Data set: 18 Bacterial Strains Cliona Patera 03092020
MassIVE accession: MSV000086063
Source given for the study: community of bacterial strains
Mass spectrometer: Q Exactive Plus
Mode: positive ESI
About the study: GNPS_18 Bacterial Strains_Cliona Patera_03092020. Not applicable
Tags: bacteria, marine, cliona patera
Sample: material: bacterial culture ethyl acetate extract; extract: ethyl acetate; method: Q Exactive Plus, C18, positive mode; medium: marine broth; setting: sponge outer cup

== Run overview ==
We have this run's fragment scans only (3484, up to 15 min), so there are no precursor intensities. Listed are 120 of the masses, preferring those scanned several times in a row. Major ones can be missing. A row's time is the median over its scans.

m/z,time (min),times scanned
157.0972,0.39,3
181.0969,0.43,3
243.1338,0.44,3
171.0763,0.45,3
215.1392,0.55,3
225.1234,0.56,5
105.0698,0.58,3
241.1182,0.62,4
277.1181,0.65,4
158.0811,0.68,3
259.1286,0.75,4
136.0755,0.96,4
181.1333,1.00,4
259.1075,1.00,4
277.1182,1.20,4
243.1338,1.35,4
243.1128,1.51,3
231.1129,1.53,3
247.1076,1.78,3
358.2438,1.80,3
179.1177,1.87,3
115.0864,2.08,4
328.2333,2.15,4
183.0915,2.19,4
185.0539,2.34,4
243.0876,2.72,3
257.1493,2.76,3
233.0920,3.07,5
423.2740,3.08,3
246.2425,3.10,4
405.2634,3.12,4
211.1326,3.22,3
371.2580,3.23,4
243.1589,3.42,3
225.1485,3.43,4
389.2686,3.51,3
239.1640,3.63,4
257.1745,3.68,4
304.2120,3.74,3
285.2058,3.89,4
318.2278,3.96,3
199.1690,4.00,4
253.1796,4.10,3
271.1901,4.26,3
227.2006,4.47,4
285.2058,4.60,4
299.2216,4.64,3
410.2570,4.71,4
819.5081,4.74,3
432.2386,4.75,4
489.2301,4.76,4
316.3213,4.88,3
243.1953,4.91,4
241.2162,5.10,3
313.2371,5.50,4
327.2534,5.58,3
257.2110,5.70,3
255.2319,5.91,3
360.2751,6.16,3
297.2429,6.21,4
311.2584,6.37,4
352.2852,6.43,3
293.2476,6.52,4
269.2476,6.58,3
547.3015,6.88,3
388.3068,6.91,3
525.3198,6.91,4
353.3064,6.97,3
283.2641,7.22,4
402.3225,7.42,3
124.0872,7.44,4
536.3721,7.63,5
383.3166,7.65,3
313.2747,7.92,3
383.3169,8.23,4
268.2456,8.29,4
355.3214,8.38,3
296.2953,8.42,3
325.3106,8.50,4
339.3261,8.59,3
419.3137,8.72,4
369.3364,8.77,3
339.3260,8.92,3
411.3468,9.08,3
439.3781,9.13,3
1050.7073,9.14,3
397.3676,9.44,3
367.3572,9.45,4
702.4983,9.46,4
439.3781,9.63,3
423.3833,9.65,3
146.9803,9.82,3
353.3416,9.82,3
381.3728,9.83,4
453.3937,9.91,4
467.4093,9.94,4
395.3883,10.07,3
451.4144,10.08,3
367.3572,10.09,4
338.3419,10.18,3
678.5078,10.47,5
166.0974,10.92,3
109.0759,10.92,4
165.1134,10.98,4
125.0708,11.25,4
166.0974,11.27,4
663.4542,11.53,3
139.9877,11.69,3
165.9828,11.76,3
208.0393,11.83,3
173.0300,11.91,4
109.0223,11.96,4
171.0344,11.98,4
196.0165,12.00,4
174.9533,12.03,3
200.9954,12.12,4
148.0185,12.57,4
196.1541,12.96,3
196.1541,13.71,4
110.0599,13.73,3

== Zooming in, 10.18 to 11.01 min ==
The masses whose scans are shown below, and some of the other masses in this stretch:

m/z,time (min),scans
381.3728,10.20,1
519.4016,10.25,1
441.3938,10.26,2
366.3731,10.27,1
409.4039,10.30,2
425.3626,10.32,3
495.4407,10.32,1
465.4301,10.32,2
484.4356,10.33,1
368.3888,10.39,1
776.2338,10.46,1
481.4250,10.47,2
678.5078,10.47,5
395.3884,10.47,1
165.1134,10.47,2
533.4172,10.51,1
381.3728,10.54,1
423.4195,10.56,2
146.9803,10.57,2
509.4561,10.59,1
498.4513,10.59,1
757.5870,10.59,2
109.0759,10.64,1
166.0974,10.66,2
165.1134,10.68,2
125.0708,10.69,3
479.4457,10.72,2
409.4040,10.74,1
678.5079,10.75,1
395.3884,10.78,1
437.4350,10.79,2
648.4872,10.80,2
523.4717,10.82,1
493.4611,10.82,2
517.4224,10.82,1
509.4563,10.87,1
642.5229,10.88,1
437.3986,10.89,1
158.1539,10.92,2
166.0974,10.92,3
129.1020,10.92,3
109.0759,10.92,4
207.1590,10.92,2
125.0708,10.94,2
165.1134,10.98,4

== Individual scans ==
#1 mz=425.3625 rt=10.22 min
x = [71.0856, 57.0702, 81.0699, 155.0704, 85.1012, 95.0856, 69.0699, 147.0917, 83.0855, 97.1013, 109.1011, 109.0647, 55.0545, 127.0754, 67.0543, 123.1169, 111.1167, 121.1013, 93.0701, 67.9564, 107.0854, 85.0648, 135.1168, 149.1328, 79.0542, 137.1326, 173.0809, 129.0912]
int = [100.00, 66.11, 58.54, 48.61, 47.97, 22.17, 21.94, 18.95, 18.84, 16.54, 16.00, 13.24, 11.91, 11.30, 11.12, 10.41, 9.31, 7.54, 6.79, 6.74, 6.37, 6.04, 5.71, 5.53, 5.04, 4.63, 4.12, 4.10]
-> Likely formula C26H48O4 ([M+H]+, ion C26H49O4+). (p = 0.95).
Structure candidates for C26H48O4 [M+H]+, most likely first: DINCH, CC(C)CCCCCCOC(=O)C1CCCCC1C(=O)OCCCCCCC(C)C, p=22%; CC(C)CCCCCCCCCCCCCCCOC(=O)C1CCCCC1C(=O)O, p=10%; not listed, p=68%
Fragment ions: 173.0809 = C8H13O4+; 155.0704 = C8H11O3+; 149.1328 = C11H17+; 137.1326 = C10H17+; 135.1168 = C10H15+; 129.0912 = C7H13O2+; 127.0754 = C7H11O2+; 123.1169 = C9H15+; 111.1167 = C8H15+; 109.1011 = C8H13+; 109.0647 = C7H9O+; 107.0854 = C8H11+; 97.1013 = C7H13+; 95.0856 = C7H11+; 93.0701 = C7H9+; 85.1012 = C6H13+; 85.0648 = C5H9O+; 83.0855 = C6H11+; 81.0699 = C6H9+; 79.0542 = C6H7+; 71.0856 = C5H11+; 69.0699 = C5H9+; 67.0543 = C5H7+; 57.0702 = C4H9+; 55.0545 = C4H7+

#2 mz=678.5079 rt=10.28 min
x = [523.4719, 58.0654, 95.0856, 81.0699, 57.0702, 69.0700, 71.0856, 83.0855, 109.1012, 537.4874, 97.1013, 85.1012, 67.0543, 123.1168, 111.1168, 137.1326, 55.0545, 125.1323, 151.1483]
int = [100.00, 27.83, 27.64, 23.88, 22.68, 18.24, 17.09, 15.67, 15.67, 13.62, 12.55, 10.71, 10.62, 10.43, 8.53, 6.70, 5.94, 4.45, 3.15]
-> Likely formula C36H72NO8P ([M+H]+, ion C36H73NO8P+). (p = 1.00). Likely class: Glycerophospholipids.
Structure candidates for C36H72NO8P [M+H]+, most likely first: CCCCCCCCCCCCCCC(=O)OCC(COP(=O)(O)OCCNC)OC(=O)CCCCCCCCCCCCCC, p=18%; CCCCCCCCCCCCCCC(=O)OCC(COP(=O)(O)OCCCN)OC(=O)CCCCCCCCCCCCCC, p=11%; CCCCCCCCCCCCCCCC(=O)OC(COC(=O)CCCCCCCCCCCCC)COP(=O)(O)OCCCN, p=3%; not listed, p=68%
Fragment ions: 537.4874 = C34H65O4+ loss of C2H8NO4P; 523.4719 = C33H63O4+ loss of C3H10NO4P; 137.1326 = C10H17+; 125.1323 = C9H17+; 123.1168 = C9H15+; 111.1168 = C8H15+; 109.1012 = C8H13+; 97.1013 = C7H13+; 95.0856 = C7H11+; 85.1012 = C6H13+; 83.0855 = C6H11+; 81.0699 = C6H9+; 71.0856 = C5H11+; 69.0700 = C5H9+; 67.0543 = C5H7+; 58.0654 = C3H8N+; 57.0702 = C4H9+; 55.0545 = C4H7+

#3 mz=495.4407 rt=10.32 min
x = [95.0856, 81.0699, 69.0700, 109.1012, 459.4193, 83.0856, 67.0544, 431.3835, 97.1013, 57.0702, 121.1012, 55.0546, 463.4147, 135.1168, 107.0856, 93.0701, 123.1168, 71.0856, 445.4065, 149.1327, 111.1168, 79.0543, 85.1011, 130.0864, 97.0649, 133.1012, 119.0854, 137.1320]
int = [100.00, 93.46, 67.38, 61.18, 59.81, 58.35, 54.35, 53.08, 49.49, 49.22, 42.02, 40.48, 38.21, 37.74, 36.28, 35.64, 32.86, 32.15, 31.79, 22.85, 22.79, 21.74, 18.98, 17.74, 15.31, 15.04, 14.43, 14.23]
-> Precursor loses CH4O to 463.4147, 2 H2O to 459.4193. Small ions: 149.1327 C11H17+, 137.1320 C10H17+, 135.1168 C10H15+, 133.1012 C10H13+, 130.0864 C6H12NO2+, 123.1168 C9H15+, 119.0854 C9H11+, 111.1168 C8H15+, 109.1012 C8H13+, 107.0856 C8H11+, 97.1013 C7H13+, 97.0649 C6H9O+, 95.0856 C7H11+, 93.0701 C7H9+, 85.1011 C6H13+, 83.0856 C6H11+, 81.0699 C6H9+, 79.0543 C6H7+, 71.0856 C5H11+, 69.0700 C5H9+, 67.0544 C5H7+, 57.0702 C4H9+, 55.0546 C4H7+. No formula scored well. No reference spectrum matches.

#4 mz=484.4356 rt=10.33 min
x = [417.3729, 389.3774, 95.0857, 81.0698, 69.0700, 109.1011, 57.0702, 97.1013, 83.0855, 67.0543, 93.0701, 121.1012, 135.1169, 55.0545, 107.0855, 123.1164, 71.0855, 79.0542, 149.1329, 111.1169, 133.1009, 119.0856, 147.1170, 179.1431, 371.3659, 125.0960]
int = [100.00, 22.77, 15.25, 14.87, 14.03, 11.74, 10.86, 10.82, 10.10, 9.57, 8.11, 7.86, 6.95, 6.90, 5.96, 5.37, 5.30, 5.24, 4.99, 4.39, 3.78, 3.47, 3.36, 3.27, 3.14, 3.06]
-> The ion is C29H58NO4+. (p = 1.00).
Fragment ions: 417.3729 = C28H49O2+; 389.3774 = C27H49O+; 149.1329 = C11H17+; 135.1169 = C10H15+; 123.1164 = C9H15+; 111.1169 = C8H15+; 109.1011 = C8H13+; 107.0855 = C8H11+; 97.1013 = C7H13+; 95.0857 = C7H11+; 93.0701 = C7H9+; 83.0855 = C6H11+; 81.0698 = C6H9+; 79.0542 = C6H7+; 71.0855 = C5H11+; 69.0700 = C5H9+; 67.0543 = C5H7+; 57.0702 = C4H9+; 55.0545 = C4H7+

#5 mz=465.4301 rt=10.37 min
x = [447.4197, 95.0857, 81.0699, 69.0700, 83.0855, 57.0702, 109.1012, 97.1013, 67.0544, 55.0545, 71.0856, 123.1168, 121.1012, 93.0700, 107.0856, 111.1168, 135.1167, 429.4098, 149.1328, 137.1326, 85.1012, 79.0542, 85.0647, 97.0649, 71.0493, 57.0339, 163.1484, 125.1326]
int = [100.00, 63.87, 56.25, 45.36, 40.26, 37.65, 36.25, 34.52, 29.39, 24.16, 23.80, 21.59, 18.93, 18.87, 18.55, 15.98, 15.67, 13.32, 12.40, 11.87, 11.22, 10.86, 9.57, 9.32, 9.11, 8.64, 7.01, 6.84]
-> The ion is C30H57O3+. (p = 0.97). Likely class: Fatty Acyls.
Fragment ions: 447.4197 = C30H55O2+ loss of H2O; 429.4098 = C30H53O+ loss of 2 H2O; 163.1484 = C12H19+; 149.1328 = C11H17+; 137.1326 = C10H17+; 135.1167 = C10H15+; 125.1326 = C9H17+; 123.1168 = C9H15+; 111.1168 = C8H15+; 109.1012 = C8H13+; 107.0856 = C8H11+; 97.1013 = C7H13+; 97.0649 = C6H9O+; 95.0857 = C7H11+; 93.0700 = C7H9+; 85.1012 = C6H13+; 85.0647 = C5H9O+; 83.0855 = C6H11+; 81.0699 = C6H9+; 79.0542 = C6H7+; 71.0856 = C5H11+; 71.0493 = C4H7O+; 69.0700 = C5H9+; 67.0544 = C5H7+; 57.0702 = C4H9+; 57.0339 = C3H5O+; 55.0545 = C4H7+

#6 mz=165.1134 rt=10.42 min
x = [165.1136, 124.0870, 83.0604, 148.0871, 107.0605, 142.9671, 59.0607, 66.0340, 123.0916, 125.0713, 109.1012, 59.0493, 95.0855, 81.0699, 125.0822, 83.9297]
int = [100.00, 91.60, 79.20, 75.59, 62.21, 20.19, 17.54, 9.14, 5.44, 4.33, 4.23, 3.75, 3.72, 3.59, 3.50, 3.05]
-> The ion is C8H13N4+. (p = 1.00).
Fragment ions: 165.1136 = C8H13N4+ (precursor); 148.0871 = C8H10N3+ loss of NH3; 124.0870 = C6H10N3+ loss of C2H3N; 123.0916 = C7H11N2+ loss of CH2N2; 107.0605 = C6H7N2+ loss of C2H6N2; 83.0604 = C4H7N2+ loss of C4H6N2; 66.0340 = C4H4N+ loss of C4H9N3; 59.0607 = C2H7N2+ loss of C6H6N2

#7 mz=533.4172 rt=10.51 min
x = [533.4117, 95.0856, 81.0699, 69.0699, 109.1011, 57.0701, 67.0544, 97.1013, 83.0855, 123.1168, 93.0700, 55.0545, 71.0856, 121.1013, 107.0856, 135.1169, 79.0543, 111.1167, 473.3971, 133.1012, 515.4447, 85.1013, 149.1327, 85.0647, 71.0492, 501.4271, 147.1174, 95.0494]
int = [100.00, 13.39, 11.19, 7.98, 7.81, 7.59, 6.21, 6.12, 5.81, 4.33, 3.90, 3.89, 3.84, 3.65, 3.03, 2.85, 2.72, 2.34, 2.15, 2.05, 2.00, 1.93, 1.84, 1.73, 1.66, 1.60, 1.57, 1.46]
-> Precursor loses C2H4O2 to 473.3971. Small ions: 149.1327 C11H17+, 147.1174 C11H15+, 135.1169 C10H15+, 133.1012 C10H13+, 123.1168 C9H15+, 111.1167 C8H15+, 109.1011 C8H13+, 107.0856 C8H11+, 97.1013 C7H13+, 95.0856 C7H11+, 95.0494 C6H7O+, 93.0700 C7H9+, 85.1013 C6H13+, 83.0855 C6H11+, 81.0699 C6H9+, 79.0543 C6H7+, 71.0856 C5H11+, 71.0492 C4H7O+, 69.0699 C5H9+, 67.0544 C5H7+, 57.0701 C4H9+, 55.0545 C4H7+. Tentative formulas, best first: C28H57N2O7+, score 0.18. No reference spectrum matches.

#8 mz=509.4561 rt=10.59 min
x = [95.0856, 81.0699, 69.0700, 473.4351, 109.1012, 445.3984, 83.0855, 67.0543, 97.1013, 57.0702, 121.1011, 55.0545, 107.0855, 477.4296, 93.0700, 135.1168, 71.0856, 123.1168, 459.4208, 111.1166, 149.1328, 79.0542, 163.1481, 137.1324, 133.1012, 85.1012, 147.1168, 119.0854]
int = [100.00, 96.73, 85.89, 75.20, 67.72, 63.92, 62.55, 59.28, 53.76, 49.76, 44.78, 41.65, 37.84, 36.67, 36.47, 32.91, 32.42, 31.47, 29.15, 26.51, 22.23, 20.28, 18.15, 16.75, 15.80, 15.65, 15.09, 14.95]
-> The ion is C32H61O4+. (p = 0.98). Likely class: Fatty Acyls.
Fragment ions: 477.4296 = C31H57O3+ loss of CH4O; 473.4351 = C32H57O2+ loss of 2 H2O; 459.4208 = C31H55O2+; 163.1481 = C12H19+; 149.1328 = C11H17+; 147.1168 = C11H15+; 137.1324 = C10H17+; 135.1168 = C10H15+; 133.1012 = C10H13+; 123.1168 = C9H15+; 119.0854 = C9H11+; 111.1166 = C8H15+; 109.1012 = C8H13+; 107.0855 = C8H11+; 97.1013 = C7H13+; 95.0856 = C7H11+; 93.0700 = C7H9+; 85.1012 = C6H13+; 83.0855 = C6H11+; 81.0699 = C6H9+; 79.0542 = C6H7+; 71.0856 = C5H11+; 69.0700 = C5H9+; 67.0543 = C5H7+; 57.0702 = C4H9+; 55.0545 = C4H7+

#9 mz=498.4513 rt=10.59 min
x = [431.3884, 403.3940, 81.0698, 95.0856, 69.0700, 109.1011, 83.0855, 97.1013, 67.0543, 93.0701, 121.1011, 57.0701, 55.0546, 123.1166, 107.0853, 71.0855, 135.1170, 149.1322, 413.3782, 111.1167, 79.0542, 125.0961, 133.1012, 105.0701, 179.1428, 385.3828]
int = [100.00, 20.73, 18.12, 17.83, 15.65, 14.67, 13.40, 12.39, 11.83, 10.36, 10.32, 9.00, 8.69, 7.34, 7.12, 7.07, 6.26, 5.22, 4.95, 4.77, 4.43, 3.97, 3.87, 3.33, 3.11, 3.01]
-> The ion is C30H60NO4+. (p = 0.98).
Fragment ions: 431.3884 = C29H51O2+; 413.3782 = C29H49O+; 403.3940 = C28H51O+; 149.1322 = C11H17+; 135.1170 = C10H15+; 123.1166 = C9H15+; 111.1167 = C8H15+; 109.1011 = C8H13+; 107.0853 = C8H11+; 97.1013 = C7H13+; 95.0856 = C7H11+; 93.0701 = C7H9+; 83.0855 = C6H11+; 81.0698 = C6H9+; 79.0542 = C6H7+; 71.0855 = C5H11+; 69.0700 = C5H9+; 67.0543 = C5H7+; 57.0701 = C4H9+; 55.0546 = C4H7+

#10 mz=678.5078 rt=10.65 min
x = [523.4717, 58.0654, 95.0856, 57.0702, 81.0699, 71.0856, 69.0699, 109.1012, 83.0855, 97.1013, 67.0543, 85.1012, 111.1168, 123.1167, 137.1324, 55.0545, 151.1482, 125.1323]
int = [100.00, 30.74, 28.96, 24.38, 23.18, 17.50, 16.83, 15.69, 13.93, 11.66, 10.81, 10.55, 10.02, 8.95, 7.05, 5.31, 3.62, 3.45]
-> Likely formula C36H72NO8P ([M+H]+, ion C36H73NO8P+). (p = 1.00). Likely class: Glycerophospholipids.
Structure candidates for C36H72NO8P [M+H]+, most likely first: CCCCCCCCCCCCCCC(=O)OCC(COP(=O)(O)OCCNC)OC(=O)CCCCCCCCCCCCCC, p=18%; CCCCCCCCCCCCCCC(=O)OCC(COP(=O)(O)OCCCN)OC(=O)CCCCCCCCCCCCCC, p=11%; CCCCCCCCCCCCCCCC(=O)OC(COC(=O)CCCCCCCCCCCCC)COP(=O)(O)OCCCN, p=3%; not listed, p=68%
Fragment ions: 523.4717 = C33H63O4+ loss of C3H10NO4P; 137.1324 = C10H17+; 123.1167 = C9H15+; 111.1168 = C8H15+; 109.1012 = C8H13+; 97.1013 = C7H13+; 95.0856 = C7H11+; 85.1012 = C6H13+; 83.0855 = C6H11+; 81.0699 = C6H9+; 71.0856 = C5H11+; 69.0699 = C5H9+; 67.0543 = C5H7+; 58.0654 = C3H8N+; 57.0702 = C4H9+; 55.0545 = C4H7+

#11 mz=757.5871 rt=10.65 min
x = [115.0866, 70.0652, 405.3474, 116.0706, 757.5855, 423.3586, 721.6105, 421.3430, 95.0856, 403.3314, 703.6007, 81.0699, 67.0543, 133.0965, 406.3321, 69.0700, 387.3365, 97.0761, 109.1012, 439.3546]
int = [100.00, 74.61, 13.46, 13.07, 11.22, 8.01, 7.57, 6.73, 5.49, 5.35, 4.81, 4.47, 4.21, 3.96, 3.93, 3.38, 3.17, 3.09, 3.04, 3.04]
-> Small ions: 116.0706 C5H10NO2+, 115.0866 C5H11N2O+, 95.0856 C7H11+, 70.0652 C4H8N+. Possible markers: 70.0652 (proline immonium). Tentative formulas, best first: C42H82N2O7P+, score 0.31. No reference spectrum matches.

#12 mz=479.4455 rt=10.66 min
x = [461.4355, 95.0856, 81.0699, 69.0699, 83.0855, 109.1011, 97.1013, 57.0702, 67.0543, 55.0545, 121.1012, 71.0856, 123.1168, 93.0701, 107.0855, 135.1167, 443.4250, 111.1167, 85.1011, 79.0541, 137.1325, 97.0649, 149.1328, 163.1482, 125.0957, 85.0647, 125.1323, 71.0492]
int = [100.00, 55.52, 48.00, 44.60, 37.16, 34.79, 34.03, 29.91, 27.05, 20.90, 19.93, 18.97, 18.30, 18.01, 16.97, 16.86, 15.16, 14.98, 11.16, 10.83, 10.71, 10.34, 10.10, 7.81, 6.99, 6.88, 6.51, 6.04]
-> The ion is C31H59O3+. (p = 0.99).
Fragment ions: 461.4355 = C31H57O2+ loss of H2O; 443.4250 = C31H55O+ loss of 2 H2O; 163.1482 = C12H19+; 149.1328 = C11H17+; 137.1325 = C10H17+; 135.1167 = C10H15+; 125.1323 = C9H17+; 125.0957 = C8H13O+; 123.1168 = C9H15+; 111.1167 = C8H15+; 109.1011 = C8H13+; 107.0855 = C8H11+; 97.1013 = C7H13+; 97.0649 = C6H9O+; 95.0856 = C7H11+; 93.0701 = C7H9+; 85.1011 = C6H13+; 85.0647 = C5H9O+; 83.0855 = C6H11+; 81.0699 = C6H9+; 79.0541 = C6H7+; 71.0856 = C5H11+; 71.0492 = C4H7O+; 69.0699 = C5H9+; 67.0543 = C5H7+; 57.0702 = C4H9+; 55.0545 = C4H7+

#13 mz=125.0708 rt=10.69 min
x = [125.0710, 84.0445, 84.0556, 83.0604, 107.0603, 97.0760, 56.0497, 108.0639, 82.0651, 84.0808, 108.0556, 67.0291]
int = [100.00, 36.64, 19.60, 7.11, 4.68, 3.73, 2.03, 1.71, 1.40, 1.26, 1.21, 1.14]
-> The ion is C6H9N2O+. (p = 1.00).
Fragment ions: 125.0710 = C6H9N2O+ (precursor); 107.0603 = C6H7N2+ loss of H2O; 97.0760 = C5H9N2+ loss of CO; 84.0445 = C4H6NO+ loss of C2H3N; 83.0604 = C4H7N2+ loss of C2H2O; 56.0497 = C3H6N+ loss of C3H3NO

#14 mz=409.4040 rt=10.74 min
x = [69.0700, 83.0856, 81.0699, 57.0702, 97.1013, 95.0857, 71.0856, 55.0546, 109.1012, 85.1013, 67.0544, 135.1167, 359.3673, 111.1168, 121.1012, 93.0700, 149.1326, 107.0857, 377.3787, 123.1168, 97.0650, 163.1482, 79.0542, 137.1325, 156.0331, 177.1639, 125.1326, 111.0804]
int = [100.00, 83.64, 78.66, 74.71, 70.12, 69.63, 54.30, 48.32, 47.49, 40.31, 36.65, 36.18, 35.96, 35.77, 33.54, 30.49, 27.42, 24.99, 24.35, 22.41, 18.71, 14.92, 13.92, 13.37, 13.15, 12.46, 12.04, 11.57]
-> Likely formula C27H52O2 ([M+H]+, ion C27H53O2+). (p = 0.86).
Fragment ions: 377.3787 = C26H49O+ loss of CH4O; 359.3673 = C26H47+; 177.1639 = C13H21+; 163.1482 = C12H19+; 149.1326 = C11H17+; 137.1325 = C10H17+; 135.1167 = C10H15+; 125.1326 = C9H17+; 123.1168 = C9H15+; 111.1168 = C8H15+; 111.0804 = C7H11O+; 109.1012 = C8H13+; 107.0857 = C8H11+; 97.1013 = C7H13+; 97.0650 = C6H9O+; 95.0857 = C7H11+; 93.0700 = C7H9+; 85.1013 = C6H13+; 83.0856 = C6H11+; 81.0699 = C6H9+; 79.0542 = C6H7+; 71.0856 = C5H11+; 69.0700 = C5H9+; 67.0544 = C5H7+; 57.0702 = C4H9+; 55.0546 = C4H7+

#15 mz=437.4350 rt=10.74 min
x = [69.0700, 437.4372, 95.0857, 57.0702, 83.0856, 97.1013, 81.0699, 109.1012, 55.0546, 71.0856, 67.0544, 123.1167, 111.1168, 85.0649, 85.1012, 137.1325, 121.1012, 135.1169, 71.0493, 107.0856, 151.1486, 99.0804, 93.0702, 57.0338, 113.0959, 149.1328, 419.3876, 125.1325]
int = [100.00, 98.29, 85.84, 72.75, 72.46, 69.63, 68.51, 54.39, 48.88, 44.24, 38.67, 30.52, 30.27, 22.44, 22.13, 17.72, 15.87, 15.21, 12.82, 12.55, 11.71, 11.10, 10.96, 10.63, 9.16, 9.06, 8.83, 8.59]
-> The ion is C29H57O2+. (p = 0.98).
Fragment ions: 437.4372 = C29H57O2+ (precursor); 151.1486 = C11H19+; 149.1328 = C11H17+; 137.1325 = C10H17+; 135.1169 = C10H15+; 125.1325 = C9H17+; 123.1167 = C9H15+; 113.0959 = C7H13O+; 111.1168 = C8H15+; 109.1012 = C8H13+; 107.0856 = C8H11+; 99.0804 = C6H11O+; 97.1013 = C7H13+; 95.0857 = C7H11+; 93.0702 = C7H9+; 85.1012 = C6H13+; 85.0649 = C5H9O+; 83.0856 = C6H11+; 81.0699 = C6H9+; 71.0856 = C5H11+; 71.0493 = C4H7O+; 69.0700 = C5H9+; 67.0544 = C5H7+; 57.0702 = C4H9+; 57.0338 = C3H5O+; 55.0546 = C4H7+

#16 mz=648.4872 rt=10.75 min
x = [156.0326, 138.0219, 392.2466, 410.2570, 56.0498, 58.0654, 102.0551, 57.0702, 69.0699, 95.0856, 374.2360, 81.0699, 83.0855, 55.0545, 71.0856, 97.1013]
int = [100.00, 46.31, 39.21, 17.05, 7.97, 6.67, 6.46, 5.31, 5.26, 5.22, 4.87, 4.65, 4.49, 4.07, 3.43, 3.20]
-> Tentative formulas, best first: C35H70NO7S+, score 0.82. If C35H70NO7S+: peaks explained: 410.2570 C19H40NO6S+, 392.2466 C19H38NO5S+, 374.2360 C19H36NO4S+, 156.0326 C3H10NO4S+, 138.0219 C3H8NO3S+, 102.0551 C4H8NO2+, 95.0856 C7H11+, 83.0855 C6H11+, 81.0699 C6H9+, 69.0699 C5H9+, 58.0654 C3H8N+, 57.0702 C4H9+, 56.0498 C3H6N+, 55.0545 C4H7+. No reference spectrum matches.

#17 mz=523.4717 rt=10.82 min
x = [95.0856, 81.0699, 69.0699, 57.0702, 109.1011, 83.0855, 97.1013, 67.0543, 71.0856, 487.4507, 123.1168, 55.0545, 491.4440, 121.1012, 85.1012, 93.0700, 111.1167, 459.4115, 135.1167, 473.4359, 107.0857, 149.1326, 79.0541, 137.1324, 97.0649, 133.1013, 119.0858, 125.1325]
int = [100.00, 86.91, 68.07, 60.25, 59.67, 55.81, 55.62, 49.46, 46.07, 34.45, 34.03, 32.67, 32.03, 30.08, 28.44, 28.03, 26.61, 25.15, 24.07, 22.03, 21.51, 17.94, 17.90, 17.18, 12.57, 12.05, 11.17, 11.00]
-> Tentative composition C33H63O4+. (p = 0.80).
Fragment ions: 491.4440 = C32H59O3+ loss of CH4O; 487.4507 = C33H59O2+ loss of 2 H2O; 473.4359 = C32H57O2+; 149.1326 = C11H17+; 137.1324 = C10H17+; 135.1167 = C10H15+; 133.1013 = C10H13+; 125.1325 = C9H17+; 123.1168 = C9H15+; 119.0858 = C9H11+; 111.1167 = C8H15+; 109.1011 = C8H13+; 107.0857 = C8H11+; 97.1013 = C7H13+; 97.0649 = C6H9O+; 95.0856 = C7H11+; 93.0700 = C7H9+; 85.1012 = C6H13+; 83.0855 = C6H11+; 81.0699 = C6H9+; 79.0541 = C6H7+; 71.0856 = C5H11+; 69.0699 = C5H9+; 67.0543 = C5H7+; 57.0702 = C4H9+; 55.0545 = C4H7+

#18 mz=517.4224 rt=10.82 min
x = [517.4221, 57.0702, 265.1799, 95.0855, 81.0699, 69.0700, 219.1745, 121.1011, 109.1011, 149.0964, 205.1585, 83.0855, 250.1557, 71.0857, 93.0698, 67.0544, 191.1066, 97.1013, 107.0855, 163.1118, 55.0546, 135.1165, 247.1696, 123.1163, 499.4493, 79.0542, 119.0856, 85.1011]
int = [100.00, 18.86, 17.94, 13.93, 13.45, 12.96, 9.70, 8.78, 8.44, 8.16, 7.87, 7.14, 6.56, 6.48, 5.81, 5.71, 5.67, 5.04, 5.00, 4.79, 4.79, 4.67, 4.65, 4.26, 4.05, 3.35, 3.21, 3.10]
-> Small ions: 163.1118 C11H15O+, 149.0964 C10H13O+, 135.1165 C10H15+, 123.1163 C9H15+, 119.0856 C9H11+, 109.1011 C8H13+, 107.0855 C8H11+, 97.1013 C7H13+, 95.0855 C7H11+, 93.0698 C7H9+, 85.1011 C6H13+, 83.0855 C6H11+, 81.0699 C6H9+, 79.0542 C6H7+, 71.0857 C5H11+, 69.0700 C5H9+, 67.0544 C5H7+, 57.0702 C4H9+, 55.0546 C4H7+. Tentative formulas, best first: C28H57N2O6+, score 0.25. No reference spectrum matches.

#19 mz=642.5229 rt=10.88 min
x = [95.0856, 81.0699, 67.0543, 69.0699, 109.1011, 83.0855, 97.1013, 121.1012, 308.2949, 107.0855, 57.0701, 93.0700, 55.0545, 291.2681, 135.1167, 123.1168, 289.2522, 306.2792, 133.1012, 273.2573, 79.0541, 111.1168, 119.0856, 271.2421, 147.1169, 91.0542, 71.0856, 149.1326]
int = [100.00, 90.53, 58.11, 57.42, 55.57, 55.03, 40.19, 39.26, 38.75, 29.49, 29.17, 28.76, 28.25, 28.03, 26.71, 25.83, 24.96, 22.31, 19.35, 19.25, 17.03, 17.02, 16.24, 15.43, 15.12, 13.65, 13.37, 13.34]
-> Small ions: 149.1326 C11H17+, 147.1169 C11H15+, 135.1167 C10H15+, 133.1012 C10H13+, 123.1168 C9H15+, 119.0856 C9H11+, 111.1168 C8H15+, 109.1011 C8H13+, 107.0855 C8H11+, 97.1013 C7H13+, 95.0856 C7H11+, 93.0700 C7H9+, 91.0542 C7H7+, 83.0855 C6H11+, 81.0699 C6H9+, 79.0541 C6H7+, 71.0856 C5H11+, 69.0699 C5H9+, 67.0543 C5H7+, 57.0701 C4H9+, 55.0545 C4H7+. Tentative formulas, best first: C37H73NO5P+, score 0.27; C44H68NO2+, score 0.17. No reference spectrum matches.

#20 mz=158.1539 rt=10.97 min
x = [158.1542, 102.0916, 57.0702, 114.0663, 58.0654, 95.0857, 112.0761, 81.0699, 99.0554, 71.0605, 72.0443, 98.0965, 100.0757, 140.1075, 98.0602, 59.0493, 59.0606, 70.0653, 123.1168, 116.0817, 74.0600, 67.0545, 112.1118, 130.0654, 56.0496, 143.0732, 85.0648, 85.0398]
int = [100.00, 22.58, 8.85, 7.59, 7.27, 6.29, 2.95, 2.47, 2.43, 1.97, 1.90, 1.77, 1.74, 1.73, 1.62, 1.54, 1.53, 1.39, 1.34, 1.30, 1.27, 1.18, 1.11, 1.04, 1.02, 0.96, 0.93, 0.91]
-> Likely formula C9H19NO ([M+H]+, ion C9H20NO+). (p = 0.79).
Fragment ions: 158.1542 = C9H20NO+ (precursor); 123.1168 = C9H15+ loss of H2O + NH3; 112.1118 = C7H14N+ loss of C2H6O; 102.0916 = C5H12NO+ loss of C4H8; 100.0757 = C5H10NO+ loss of C4H10; 98.0965 = C6H12N+ loss of C3H8O; 95.0857 = C7H11+; 85.0648 = C5H9O+ loss of C4H11N; 81.0699 = C6H9+; 74.0600 = C3H8NO+ loss of C6H12; 72.0443 = C3H6NO+ loss of C6H14; 70.0653 = C4H8N+ loss of C5H12O; 67.0545 = C5H7+; 59.0493 = C3H7O+ loss of C6H13N; 58.0654 = C3H8N+ loss of C6H12O; 57.0702 = C4H9+ loss of C5H11NO; 56.0496 = C3H6N+ loss of C6H14O

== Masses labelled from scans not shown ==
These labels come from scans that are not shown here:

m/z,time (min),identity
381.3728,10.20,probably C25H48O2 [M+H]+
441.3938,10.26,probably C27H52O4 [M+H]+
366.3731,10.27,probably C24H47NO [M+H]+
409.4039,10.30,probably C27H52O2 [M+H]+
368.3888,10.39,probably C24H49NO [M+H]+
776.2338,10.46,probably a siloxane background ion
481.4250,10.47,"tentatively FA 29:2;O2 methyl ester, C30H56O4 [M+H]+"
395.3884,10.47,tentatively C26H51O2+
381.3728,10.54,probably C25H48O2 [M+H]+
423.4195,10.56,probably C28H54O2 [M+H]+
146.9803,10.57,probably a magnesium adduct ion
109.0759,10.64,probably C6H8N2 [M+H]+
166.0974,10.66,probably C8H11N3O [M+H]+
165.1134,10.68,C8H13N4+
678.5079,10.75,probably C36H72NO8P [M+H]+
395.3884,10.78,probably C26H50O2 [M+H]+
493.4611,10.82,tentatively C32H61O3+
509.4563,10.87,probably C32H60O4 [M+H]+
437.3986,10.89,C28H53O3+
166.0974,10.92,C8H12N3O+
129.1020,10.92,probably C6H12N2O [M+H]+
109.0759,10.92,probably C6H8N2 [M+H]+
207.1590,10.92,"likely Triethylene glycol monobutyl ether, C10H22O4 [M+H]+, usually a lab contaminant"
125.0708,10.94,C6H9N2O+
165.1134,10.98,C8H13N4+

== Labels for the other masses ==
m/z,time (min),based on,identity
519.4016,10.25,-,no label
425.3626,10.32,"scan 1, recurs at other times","probably C26H48O4 [M+H]+ (perhaps background, or a peak's tail)"
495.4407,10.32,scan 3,no label
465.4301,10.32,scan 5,C30H57O3+
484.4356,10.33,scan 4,C29H58NO4+
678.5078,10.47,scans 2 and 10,probably C36H72NO8P [M+H]+
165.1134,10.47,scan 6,C8H13N4+
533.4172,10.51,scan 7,no label
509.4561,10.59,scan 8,C32H61O4+
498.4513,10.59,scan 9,C30H60NO4+
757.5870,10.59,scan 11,no label
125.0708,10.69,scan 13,C6H9N2O+
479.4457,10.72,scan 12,C31H59O3+
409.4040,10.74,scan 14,probably C27H52O2 [M+H]+
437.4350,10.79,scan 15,C29H57O2+
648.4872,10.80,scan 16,no label
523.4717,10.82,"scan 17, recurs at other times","tentatively C33H63O4+ (perhaps background, or a peak's tail)"
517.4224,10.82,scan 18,no label
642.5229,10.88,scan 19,no label
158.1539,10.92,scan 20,probably C9H19NO [M+H]+